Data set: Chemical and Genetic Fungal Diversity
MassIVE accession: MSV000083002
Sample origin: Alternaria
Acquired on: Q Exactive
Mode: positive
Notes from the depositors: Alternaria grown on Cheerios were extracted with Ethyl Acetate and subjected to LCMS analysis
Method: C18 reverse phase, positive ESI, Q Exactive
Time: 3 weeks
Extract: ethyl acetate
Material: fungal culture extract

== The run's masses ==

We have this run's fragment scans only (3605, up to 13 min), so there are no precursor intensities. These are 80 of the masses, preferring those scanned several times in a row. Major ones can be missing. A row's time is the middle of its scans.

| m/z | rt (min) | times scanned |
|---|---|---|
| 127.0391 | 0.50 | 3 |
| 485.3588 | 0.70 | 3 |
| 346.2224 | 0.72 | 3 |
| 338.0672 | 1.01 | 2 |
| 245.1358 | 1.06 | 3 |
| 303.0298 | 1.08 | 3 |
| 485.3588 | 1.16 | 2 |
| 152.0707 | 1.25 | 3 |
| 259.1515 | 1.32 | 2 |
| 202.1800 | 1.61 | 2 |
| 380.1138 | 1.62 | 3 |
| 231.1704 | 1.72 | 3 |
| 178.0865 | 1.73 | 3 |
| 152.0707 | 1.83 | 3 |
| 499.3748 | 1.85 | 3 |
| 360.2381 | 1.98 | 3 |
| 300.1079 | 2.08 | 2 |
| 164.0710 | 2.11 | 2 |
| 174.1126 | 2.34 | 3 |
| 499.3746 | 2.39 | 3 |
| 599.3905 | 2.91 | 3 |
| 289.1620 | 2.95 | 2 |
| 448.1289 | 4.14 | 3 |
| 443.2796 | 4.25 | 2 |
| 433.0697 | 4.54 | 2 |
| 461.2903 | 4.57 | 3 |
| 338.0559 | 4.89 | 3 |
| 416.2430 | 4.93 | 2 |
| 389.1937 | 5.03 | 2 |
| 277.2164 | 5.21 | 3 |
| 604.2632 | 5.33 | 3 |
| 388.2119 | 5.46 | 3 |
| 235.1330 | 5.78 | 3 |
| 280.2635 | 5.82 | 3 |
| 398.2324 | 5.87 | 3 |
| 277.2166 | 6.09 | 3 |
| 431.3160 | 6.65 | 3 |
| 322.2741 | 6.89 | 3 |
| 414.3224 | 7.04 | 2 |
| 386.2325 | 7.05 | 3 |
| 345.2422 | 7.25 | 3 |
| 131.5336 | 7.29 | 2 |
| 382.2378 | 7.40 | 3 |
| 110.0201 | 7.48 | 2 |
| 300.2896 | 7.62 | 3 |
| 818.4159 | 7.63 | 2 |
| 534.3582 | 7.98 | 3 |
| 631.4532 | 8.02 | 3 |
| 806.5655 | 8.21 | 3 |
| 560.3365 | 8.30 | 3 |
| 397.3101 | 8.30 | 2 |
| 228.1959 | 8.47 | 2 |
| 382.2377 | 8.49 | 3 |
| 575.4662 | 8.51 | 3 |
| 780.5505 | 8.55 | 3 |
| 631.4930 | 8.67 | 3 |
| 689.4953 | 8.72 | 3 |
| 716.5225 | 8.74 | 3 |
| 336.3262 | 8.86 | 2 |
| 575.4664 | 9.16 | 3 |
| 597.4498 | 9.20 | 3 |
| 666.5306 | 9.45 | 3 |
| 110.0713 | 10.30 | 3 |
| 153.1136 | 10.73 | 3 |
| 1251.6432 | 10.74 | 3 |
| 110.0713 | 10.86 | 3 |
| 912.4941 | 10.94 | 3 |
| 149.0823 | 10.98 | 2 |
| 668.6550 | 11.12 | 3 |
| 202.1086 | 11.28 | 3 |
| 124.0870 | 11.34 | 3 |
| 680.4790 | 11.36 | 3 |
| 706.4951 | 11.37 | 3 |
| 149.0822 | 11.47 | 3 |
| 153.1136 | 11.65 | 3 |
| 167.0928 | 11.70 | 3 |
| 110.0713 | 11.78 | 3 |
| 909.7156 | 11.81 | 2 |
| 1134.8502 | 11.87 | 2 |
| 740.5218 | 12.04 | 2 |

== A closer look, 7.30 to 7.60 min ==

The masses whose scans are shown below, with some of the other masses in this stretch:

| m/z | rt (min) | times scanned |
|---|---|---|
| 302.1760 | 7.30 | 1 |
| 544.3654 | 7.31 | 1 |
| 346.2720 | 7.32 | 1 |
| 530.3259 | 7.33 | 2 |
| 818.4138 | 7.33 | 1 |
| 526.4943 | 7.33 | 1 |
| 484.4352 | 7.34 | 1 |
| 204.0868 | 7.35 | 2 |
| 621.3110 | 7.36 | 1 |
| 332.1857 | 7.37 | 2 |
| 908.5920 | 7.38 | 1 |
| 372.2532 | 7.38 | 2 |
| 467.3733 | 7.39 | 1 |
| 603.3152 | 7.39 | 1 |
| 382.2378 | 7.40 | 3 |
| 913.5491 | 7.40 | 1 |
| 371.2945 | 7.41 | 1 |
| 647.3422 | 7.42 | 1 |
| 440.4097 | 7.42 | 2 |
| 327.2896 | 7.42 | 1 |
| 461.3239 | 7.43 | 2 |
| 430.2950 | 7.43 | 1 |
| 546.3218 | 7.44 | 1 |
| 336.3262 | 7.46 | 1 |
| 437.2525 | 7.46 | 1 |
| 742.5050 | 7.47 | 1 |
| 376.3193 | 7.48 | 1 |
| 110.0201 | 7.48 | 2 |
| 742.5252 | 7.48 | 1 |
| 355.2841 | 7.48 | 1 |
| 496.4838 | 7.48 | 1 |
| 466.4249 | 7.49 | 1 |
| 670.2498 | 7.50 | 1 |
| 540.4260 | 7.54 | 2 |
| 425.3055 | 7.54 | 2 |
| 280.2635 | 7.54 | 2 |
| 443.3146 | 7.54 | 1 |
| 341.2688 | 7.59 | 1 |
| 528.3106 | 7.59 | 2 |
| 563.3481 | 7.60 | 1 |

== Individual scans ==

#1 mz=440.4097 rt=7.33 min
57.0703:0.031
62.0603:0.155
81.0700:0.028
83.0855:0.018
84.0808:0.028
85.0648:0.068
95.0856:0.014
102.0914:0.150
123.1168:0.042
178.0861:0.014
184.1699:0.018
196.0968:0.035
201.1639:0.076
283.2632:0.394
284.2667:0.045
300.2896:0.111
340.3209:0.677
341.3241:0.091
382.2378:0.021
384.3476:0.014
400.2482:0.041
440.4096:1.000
Ion C27H54NO3+, likely [M+H]+ of C27H53NO3; structure open. Confidence 0.97. Class: Fatty Acyls.
Peak formulas, by exact mass:
440.4096 C27H54NO3+ precursor
340.3209 C21H42NO2+
300.2896 C18H38NO2+
283.2632 C18H35O2+
201.1639 C15H21+
123.1168 C9H15+
102.0914 C5H12NO+
85.0648 C5H9O+
84.0808 C5H10N+
81.0700 C6H9+
62.0603 C2H8NO+
57.0703 C4H9+
Ranked candidates for C27H53NO3 [M+H]+:
CCCCCCCCCCCCCCCC(=O)OCCN1C(C)(C)CC(O)CC1(C)C (in silico) (0.20)
something else (0.80)

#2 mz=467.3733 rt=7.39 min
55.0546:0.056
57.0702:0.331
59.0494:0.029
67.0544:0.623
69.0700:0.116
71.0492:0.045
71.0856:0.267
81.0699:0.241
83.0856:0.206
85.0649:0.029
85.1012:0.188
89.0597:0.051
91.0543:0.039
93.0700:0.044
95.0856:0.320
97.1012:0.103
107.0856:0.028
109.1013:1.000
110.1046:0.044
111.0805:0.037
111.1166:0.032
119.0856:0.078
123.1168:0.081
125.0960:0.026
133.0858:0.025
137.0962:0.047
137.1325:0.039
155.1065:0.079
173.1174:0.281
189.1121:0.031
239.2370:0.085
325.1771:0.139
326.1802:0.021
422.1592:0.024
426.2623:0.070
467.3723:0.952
Tentative composition C28H51O5+. Confidence 0.81.
Peak formulas, by exact mass:
467.3723 C28H51O5+ precursor
239.2370 C16H31O+
173.1174 C9H17O3+
155.1065 C9H15O2+
137.0962 C9H13O+
123.1168 C9H15+
119.0856 C9H11+
109.1013 C8H13+
97.1012 C7H13+
95.0856 C7H11+
93.0700 C7H9+
85.1012 C6H13+
83.0856 C6H11+
81.0699 C6H9+
71.0856 C5H11+
71.0492 C4H7O+
69.0700 C5H9+
67.0544 C5H7+
57.0702 C4H9+
55.0546 C4H7+

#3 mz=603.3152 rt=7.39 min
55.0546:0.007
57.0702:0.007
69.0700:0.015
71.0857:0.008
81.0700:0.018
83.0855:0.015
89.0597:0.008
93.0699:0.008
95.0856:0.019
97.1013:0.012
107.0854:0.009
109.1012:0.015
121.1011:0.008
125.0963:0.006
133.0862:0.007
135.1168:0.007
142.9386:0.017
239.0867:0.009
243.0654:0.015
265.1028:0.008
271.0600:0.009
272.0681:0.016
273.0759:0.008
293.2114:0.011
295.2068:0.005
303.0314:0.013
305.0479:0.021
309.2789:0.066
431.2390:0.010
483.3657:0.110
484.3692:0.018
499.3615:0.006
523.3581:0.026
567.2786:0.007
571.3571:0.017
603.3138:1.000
Losses from the precursor: SO3 to 523.3581. Fragments with one fitting formula: 135.1168 C10H15+, 133.0862 C6H13O3+, 125.0963 C8H13O+, 109.1012 C8H13+, 107.0854 C8H11+, 97.1013 C7H13+, 95.0856 C7H11+, 93.0699 C7H9+, 89.0597 C4H9O2+, 83.0855 C6H11+, 81.0700 C6H9+, 71.0857 C5H11+, 69.0700 C5H9+, 57.0702 C4H9+, 55.0546 C4H7+. No confident formula. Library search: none.

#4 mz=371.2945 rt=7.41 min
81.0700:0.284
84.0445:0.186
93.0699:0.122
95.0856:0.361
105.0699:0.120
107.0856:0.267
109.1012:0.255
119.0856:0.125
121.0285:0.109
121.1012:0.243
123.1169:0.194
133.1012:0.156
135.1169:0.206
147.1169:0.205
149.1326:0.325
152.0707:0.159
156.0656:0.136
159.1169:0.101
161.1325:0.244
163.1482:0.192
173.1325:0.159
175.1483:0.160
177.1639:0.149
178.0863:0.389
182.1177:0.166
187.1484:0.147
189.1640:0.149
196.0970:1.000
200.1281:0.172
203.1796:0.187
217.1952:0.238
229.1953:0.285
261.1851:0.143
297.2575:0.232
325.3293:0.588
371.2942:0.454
Composition C25H39O2+; not identified further. A better scan would help confirm this. Confidence 0.97.
Peak formulas, by exact mass:
371.2942 C25H39O2+ precursor
297.2575 C22H33+
261.1851 C17H25O2+
229.1953 C17H25+
217.1952 C16H25+
203.1796 C15H23+
189.1640 C14H21+
187.1484 C14H19+
177.1639 C13H21+
175.1483 C13H19+
173.1325 C13H17+
163.1482 C12H19+
161.1325 C12H17+
159.1169 C12H15+
149.1326 C11H17+
147.1169 C11H15+
135.1169 C10H15+
133.1012 C10H13+
123.1169 C9H15+
121.0285 C7H5O2+
119.0856 C9H11+
109.1012 C8H13+
107.0856 C8H11+
105.0699 C8H9+
95.0856 C7H11+
93.0699 C7H9+
81.0700 C6H9+

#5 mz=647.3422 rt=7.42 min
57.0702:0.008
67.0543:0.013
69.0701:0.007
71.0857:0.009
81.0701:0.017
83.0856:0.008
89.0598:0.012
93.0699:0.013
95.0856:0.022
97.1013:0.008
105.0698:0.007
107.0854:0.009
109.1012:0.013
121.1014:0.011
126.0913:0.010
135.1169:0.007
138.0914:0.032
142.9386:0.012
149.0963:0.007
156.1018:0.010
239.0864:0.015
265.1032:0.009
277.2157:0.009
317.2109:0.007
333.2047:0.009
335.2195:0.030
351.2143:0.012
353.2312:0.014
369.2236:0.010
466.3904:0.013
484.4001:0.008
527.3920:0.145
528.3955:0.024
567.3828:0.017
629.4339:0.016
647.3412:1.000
Fragments with one fitting formula: 156.1018 C8H14NO2+, 138.0914 C8H12NO+, 126.0913 C7H12NO+, 109.1012 C8H13+, 107.0854 C8H11+, 105.0698 C8H9+, 97.1013 C7H13+, 95.0856 C7H11+, 93.0699 C7H9+, 89.0598 C4H9O2+, 83.0856 C6H11+, 81.0701 C6H9+, 71.0857 C5H11+, 67.0543 C5H7+, 57.0702 C4H9+. No confident formula. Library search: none.

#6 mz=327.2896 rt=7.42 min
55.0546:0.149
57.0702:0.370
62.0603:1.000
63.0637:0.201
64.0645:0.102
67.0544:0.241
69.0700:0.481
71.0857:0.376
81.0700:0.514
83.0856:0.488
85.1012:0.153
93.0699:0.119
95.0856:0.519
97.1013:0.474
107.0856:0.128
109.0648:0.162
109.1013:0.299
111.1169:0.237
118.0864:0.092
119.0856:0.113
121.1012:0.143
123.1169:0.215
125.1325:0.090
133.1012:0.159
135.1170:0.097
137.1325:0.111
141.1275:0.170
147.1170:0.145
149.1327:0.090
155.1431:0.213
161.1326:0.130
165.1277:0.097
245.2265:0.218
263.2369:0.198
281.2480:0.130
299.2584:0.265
Composition C20H39O3+; not identified further. Confidence 0.97.
Peak formulas, by exact mass:
299.2584 C18H35O3+
281.2480 C18H33O2+
263.2369 C18H31O+
245.2265 C18H29+
165.1277 C11H17O+
161.1326 C12H17+
155.1431 C10H19O+
149.1327 C11H17+
147.1170 C11H15+
141.1275 C9H17O+
137.1325 C10H17+
135.1170 C10H15+
133.1012 C10H13+
125.1325 C9H17+
123.1169 C9H15+
119.0856 C9H11+
111.1169 C8H15+
109.1013 C8H13+
109.0648 C7H9O+
107.0856 C8H11+
97.1013 C7H13+
95.0856 C7H11+
93.0699 C7H9+
85.1012 C6H13+
83.0856 C6H11+
81.0700 C6H9+
71.0857 C5H11+
69.0700 C5H9+
67.0544 C5H7+
57.0702 C4H9+
55.0546 C4H7+

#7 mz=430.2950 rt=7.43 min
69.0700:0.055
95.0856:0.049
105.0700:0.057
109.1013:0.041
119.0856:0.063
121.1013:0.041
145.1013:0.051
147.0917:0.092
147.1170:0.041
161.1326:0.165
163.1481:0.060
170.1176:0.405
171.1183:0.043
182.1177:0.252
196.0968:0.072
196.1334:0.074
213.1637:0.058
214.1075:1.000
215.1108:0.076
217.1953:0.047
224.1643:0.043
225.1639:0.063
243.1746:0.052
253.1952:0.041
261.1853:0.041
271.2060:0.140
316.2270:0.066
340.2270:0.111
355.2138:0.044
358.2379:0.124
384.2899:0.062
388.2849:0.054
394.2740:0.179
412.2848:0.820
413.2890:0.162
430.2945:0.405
Level 2: C26H39NO4 | [M+H]+ | CCC(C)c1c(O)c(C(=O)C2C3C(C)CC(C)CC3C=CC2C2(C)OC2C)c(O)n1C.
Peak formulas, by exact mass:
430.2945 C26H40NO4+ precursor
412.2848 C26H38NO3+
394.2740 C26H36NO2+
388.2849 C24H38NO3+
384.2899 C25H38NO2+
358.2379 C22H32NO3+ (*C1C=CC2CC(C)CC(C)C2C1C(=O)c1c(O)c(C(C)CC)n(C)c1O)
340.2270 C22H30NO2+
316.2270 C20H30NO2+
261.1853 C17H25O2+ (*C(=O)C1C2C(C)CC(C)CC2C=CC1C1(C)OC1C)
243.1746 C17H23O+
225.1639 C17H21+
224.1643 C13H22NO2+
217.1953 C16H25+
214.1075 C10H16NO4+
213.1637 C16H21+
196.1334 C11H18NO2+
196.0968 C10H14NO3+ (*C(=O)c1c(O)c(C(C)CC)n(C)c1O)
182.1177 C10H16NO2+
170.1176 C9H16NO2+ (*c1c(O)c(C(C)CC)n(C)c1O)
163.1481 C12H19+
161.1326 C12H17+
147.1170 C11H15+
145.1013 C11H13+
119.0856 C9H11+
109.1013 C8H13+
105.0700 C8H9+
95.0856 C7H11+
69.0700 C5H9+

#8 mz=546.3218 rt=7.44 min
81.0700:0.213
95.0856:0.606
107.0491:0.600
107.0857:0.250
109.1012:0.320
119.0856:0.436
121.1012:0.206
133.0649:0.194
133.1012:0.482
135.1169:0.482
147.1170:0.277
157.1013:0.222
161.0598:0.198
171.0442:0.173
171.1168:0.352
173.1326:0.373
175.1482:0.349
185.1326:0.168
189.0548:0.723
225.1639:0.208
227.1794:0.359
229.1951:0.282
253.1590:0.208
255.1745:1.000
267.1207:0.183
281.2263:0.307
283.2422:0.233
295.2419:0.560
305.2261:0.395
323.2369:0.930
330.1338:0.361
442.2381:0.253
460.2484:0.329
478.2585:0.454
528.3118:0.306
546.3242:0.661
Tentative composition C34H44NO5+. Confidence 0.81.
Peak formulas, by exact mass:
546.3242 C34H44NO5+ precursor
528.3118 C34H42NO4+
478.2585 C29H36NO5+
460.2484 C29H34NO4+
442.2381 C29H32NO3+
330.1338 C18H20NO5+
323.2369 C23H31O+
305.2261 C23H29+
295.2419 C22H31+
283.2422 C21H31+
281.2263 C21H29+
255.1745 C18H23O+
253.1590 C18H21O+
229.1951 C17H25+
227.1794 C17H23+
225.1639 C17H21+
189.0548 C11H9O3+
185.1326 C14H17+
175.1482 C13H19+
173.1326 C13H17+
171.1168 C13H15+
171.0442 C11H7O2+
161.0598 C10H9O2+
157.1013 C12H13+
147.1170 C11H15+
135.1169 C10H15+
133.1012 C10H13+
133.0649 C9H9O+
119.0856 C9H11+
109.1012 C8H13+
107.0857 C8H11+
107.0491 C7H7O+
95.0856 C7H11+
81.0700 C6H9+

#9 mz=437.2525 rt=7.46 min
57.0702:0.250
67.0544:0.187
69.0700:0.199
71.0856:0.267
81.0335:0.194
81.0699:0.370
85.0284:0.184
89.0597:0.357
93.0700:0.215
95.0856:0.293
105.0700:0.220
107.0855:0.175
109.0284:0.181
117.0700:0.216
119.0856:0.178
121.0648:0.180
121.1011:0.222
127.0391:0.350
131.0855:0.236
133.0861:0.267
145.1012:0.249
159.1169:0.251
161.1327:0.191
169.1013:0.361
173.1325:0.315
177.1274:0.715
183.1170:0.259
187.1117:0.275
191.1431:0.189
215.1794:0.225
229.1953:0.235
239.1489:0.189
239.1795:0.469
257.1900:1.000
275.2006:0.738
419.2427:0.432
Composition C24H37O7+; not identified further. Confidence 0.93.
Peak formulas, by exact mass:
419.2427 C24H35O6+
275.2006 C18H27O2+
257.1900 C18H25O+
239.1795 C18H23+
239.1489 C10H23O6+
229.1953 C17H25+
215.1794 C16H23+
191.1431 C13H19O+
187.1117 C13H15O+
183.1170 C14H15+
177.1274 C12H17O+
173.1325 C13H17+
169.1013 C13H13+
161.1327 C12H17+
159.1169 C12H15+
145.1012 C11H13+
131.0855 C10H11+
127.0391 C6H7O3+
121.0648 C8H9O+
119.0856 C9H11+
117.0700 C9H9+
109.0284 C6H5O2+
107.0855 C8H11+
105.0700 C8H9+
95.0856 C7H11+
93.0700 C7H9+
85.0284 C4H5O2+
81.0699 C6H9+
81.0335 C5H5O+
71.0856 C5H11+
69.0700 C5H9+
67.0544 C5H7+
57.0702 C4H9+

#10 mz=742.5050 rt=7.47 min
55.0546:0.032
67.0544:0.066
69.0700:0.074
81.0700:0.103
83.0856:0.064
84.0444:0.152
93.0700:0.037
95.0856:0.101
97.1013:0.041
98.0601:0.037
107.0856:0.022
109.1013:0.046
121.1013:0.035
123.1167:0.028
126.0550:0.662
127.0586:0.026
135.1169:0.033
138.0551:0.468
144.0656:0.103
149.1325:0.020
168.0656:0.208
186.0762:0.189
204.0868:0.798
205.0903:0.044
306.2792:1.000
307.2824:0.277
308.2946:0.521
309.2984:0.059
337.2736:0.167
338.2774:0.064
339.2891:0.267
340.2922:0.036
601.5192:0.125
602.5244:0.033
Fragments with one fitting formula: 168.0656 C8H10NO3+, 144.0656 C6H10NO3+, 138.0551 C7H8NO2+, 126.0550 C6H8NO2+, 95.0856 C7H11+, 84.0444 C4H6NO+, 83.0856 C6H11+, 81.0700 C6H9+, 69.0700 C5H9+, 67.0544 C5H7+. Possible markers: 84.0444 (glutamate or glutamine fragment). No confident formula. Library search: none.

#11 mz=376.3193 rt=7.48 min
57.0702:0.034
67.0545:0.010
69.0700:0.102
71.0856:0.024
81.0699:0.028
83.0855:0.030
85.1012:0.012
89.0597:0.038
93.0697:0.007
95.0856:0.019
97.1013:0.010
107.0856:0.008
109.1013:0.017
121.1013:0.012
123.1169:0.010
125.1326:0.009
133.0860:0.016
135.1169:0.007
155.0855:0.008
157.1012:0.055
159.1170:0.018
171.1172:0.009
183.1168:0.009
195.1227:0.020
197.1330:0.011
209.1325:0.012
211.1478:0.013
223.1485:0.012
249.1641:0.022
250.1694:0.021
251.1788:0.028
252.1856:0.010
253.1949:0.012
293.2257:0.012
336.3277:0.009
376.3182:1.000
Tentative composition C22H43NNaO2+. This ion alone may not settle the call. Confidence 0.80.
Peak formulas, by exact mass:
376.3182 C22H43NNaO2+ precursor
159.1170 C12H15+
135.1169 C10H15+
125.1326 C9H17+
123.1169 C9H15+
109.1013 C8H13+
107.0856 C8H11+
97.1013 C7H13+
95.0856 C7H11+
93.0697 C7H9+
85.1012 C6H13+
83.0855 C6H11+
81.0699 C6H9+
71.0856 C5H11+
69.0700 C5H9+
67.0545 C5H7+
57.0702 C4H9+

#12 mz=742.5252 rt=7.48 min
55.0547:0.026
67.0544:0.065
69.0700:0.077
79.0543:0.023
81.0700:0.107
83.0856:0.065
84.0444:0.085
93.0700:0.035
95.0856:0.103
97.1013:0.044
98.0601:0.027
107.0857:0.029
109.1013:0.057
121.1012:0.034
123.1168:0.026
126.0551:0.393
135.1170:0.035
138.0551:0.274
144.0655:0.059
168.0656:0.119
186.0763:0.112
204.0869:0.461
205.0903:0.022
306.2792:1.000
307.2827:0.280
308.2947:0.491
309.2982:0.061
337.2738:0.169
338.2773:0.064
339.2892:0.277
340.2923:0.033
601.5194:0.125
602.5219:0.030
Candidate ion formulas, none certain: C44H72NO8+, score 0.76. The first would be C44H71NO8 as [M+H]+. Under C44H72NO8+: fragment formulas: 601.5194 C39H69O4+, 339.2892 C21H39O3+, 337.2738 C21H37O3+, 308.2947 C20H38NO+, 306.2792 C20H36NO+, 204.0869 C8H14NO5+, 186.0763 C8H12NO4+, 168.0656 C8H10NO3+, 144.0655 C6H10NO3+, 138.0551 C7H8NO2+, 126.0551 C6H8NO2+, 109.1013 C8H13+, 97.1013 C7H13+, 95.0856 C7H11+, 84.0444 C4H6NO+, 83.0856 C6H11+, 81.0700 C6H9+, 69.0700 C5H9+, 67.0544 C5H7+. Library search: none.

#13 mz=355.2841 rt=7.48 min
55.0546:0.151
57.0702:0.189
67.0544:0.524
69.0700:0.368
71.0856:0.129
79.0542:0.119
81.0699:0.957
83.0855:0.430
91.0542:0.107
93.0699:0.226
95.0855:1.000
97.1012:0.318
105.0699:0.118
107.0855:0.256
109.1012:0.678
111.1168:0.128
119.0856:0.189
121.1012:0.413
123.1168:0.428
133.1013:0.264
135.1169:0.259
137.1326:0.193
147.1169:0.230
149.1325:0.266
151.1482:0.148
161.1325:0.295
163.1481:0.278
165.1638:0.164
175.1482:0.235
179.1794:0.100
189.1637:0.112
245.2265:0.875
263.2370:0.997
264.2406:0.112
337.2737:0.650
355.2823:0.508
Ion C21H39O4+, likely [M+H]+ of C21H38O4; structure open. Confidence 0.97.
Peak formulas, by exact mass:
355.2823 C21H39O4+ precursor
337.2737 C21H37O3+
263.2370 C18H31O+
245.2265 C18H29+
189.1637 C14H21+
179.1794 C13H23+
175.1482 C13H19+
165.1638 C12H21+
163.1481 C12H19+
161.1325 C12H17+
151.1482 C11H19+
149.1325 C11H17+
147.1169 C11H15+
137.1326 C10H17+
135.1169 C10H15+
133.1013 C10H13+
123.1168 C9H15+
119.0856 C9H11+
111.1168 C8H15+
109.1012 C8H13+
107.0855 C8H11+
105.0699 C8H9+
97.1012 C7H13+
95.0855 C7H11+
93.0699 C7H9+
91.0542 C7H7+
83.0855 C6H11+
81.0699 C6H9+
79.0542 C6H7+
71.0856 C5H11+
69.0700 C5H9+
67.0544 C5H7+
57.0702 C4H9+
55.0546 C4H7+

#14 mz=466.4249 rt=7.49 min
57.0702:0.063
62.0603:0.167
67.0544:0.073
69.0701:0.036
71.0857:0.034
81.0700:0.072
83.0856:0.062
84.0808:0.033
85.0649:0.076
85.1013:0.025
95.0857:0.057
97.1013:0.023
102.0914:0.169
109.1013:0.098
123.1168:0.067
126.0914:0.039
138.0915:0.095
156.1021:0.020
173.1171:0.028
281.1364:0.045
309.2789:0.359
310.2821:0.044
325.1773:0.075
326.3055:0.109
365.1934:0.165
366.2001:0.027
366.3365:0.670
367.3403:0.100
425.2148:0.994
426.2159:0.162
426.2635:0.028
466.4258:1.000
Ion C29H56NO3+, likely [M+H]+ of C29H55NO3; structure open. Confidence 0.76.
Peak formulas, by exact mass:
466.4258 C29H56NO3+ precursor
366.3365 C23H44NO2+
326.3055 C20H40NO2+
309.2789 C20H37O2+
138.0915 C8H12NO+
123.1168 C9H15+
109.1013 C8H13+
102.0914 C5H12NO+
95.0857 C7H11+
85.0649 C5H9O+
83.0856 C6H11+
81.0700 C6H9+
67.0544 C5H7+
62.0603 C2H8NO+
57.0702 C4H9+
Ranked candidates for C29H55NO3 [M+H]+:
CCCCCCCCC=CCCCCCCCC(=O)OCCN1C(C)(C)CC(O)CC1(C)C (in silico) (0.12)
something else (0.88)

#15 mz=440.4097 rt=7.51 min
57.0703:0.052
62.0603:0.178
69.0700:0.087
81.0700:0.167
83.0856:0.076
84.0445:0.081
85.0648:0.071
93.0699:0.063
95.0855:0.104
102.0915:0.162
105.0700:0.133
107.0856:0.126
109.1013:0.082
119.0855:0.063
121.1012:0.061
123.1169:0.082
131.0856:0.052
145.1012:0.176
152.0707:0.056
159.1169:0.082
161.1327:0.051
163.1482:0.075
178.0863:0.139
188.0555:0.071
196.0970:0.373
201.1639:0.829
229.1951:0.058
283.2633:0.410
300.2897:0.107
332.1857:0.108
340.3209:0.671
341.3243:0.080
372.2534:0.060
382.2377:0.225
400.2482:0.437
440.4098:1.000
Tentative composition C27H54NO3+. Confidence 0.56.
Peak formulas, by exact mass:
440.4098 C27H54NO3+ precursor
340.3209 C21H42NO2+
300.2897 C18H38NO2+
283.2633 C18H35O2+
229.1951 C17H25+
201.1639 C15H21+
163.1482 C12H19+
161.1327 C12H17+
159.1169 C12H15+
145.1012 C11H13+
131.0856 C10H11+
123.1169 C9H15+
119.0855 C9H11+
109.1013 C8H13+
107.0856 C8H11+
105.0700 C8H9+
102.0915 C5H12NO+
95.0855 C7H11+
93.0699 C7H9+
85.0648 C5H9O+
84.0445 C4H6NO+
83.0856 C6H11+
81.0700 C6H9+
69.0700 C5H9+
62.0603 C2H8NO+
57.0703 C4H9+
Ranked candidates for C27H53NO3 [M+H]+:
CCCCCCCCCCCCCCCC(=O)OCCN1C(C)(C)CC(O)CC1(C)C (in silico) (0.14)
something else (0.86)

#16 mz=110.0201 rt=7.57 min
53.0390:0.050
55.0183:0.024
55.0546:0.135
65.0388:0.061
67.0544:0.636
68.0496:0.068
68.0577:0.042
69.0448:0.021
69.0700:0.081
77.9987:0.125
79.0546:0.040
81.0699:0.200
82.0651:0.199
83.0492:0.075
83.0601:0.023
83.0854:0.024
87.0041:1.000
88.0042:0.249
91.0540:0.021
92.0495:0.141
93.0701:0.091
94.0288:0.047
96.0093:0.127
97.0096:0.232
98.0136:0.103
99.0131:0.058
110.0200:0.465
Likely inorganic or metal-containing ion. A better scan would help confirm this. Confidence 0.89.

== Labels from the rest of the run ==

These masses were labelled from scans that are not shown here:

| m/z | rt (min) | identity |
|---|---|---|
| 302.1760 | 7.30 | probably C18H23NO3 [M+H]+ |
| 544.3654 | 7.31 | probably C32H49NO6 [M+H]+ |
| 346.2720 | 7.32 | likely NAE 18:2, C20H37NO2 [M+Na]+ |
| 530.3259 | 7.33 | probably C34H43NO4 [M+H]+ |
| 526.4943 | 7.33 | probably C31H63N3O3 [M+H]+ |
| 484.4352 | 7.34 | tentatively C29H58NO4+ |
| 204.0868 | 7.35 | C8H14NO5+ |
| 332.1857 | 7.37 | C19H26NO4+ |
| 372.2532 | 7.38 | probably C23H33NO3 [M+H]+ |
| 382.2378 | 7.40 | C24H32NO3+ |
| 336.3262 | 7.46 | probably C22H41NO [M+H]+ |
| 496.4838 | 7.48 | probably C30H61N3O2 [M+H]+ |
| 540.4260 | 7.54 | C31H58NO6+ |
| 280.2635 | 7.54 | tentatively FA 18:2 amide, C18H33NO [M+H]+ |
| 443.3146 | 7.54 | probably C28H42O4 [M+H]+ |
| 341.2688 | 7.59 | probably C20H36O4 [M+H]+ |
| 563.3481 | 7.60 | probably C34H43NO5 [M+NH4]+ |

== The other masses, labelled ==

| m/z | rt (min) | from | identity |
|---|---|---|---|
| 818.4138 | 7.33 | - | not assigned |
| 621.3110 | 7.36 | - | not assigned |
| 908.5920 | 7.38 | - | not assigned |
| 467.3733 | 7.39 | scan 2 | tentatively C28H51O5+ |
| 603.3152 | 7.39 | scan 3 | not assigned |
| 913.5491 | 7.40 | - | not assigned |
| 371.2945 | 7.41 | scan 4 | probably C25H39O2+ |
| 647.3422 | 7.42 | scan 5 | not assigned |
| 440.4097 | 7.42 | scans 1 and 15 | probably C27H53NO3 [M+H]+ |
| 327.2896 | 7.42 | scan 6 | C20H39O3+ |
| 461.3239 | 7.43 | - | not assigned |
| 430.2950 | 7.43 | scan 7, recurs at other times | putatively CCC(C)c1c(O)c(C(=O)C2C3C(C)CC(C)CC3C=CC2C2(C)OC2C)c(O)n1C, C26H39NO4 [M+H]+ (perhaps background, or a peak's tail) |
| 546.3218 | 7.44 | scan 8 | tentatively C34H44NO5+ |
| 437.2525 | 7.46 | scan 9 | C24H37O7+ |
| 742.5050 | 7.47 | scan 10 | not assigned |
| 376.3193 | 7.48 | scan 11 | tentatively C22H43NNaO2+ |
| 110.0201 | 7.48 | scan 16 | probably an inorganic or metal-containing ion |
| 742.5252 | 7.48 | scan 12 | not assigned |
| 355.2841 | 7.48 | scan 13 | probably C21H38O4 [M+H]+ |
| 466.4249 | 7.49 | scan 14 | probably C29H55NO3 [M+H]+ |
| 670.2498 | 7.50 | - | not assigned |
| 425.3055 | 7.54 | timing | probably [M+H-H2O]+ of the molecule that gives 443.3146 (C28H42O4) |
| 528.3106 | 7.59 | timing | probably [M+H-H2O]+ of the molecule that gives 563.3481 (C34H43NO5) |

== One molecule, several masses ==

- At 7.54 min, 2 masses probably come from one molecule, C28H42O4: 443.3146 [M+H]+ and 425.3055 [M+H-H2O]+.
- At 7.60 min, 2 masses probably come from one molecule, C34H43NO5: 563.3481 [M+NH4]+ and 528.3106 [M+H-H2O]+.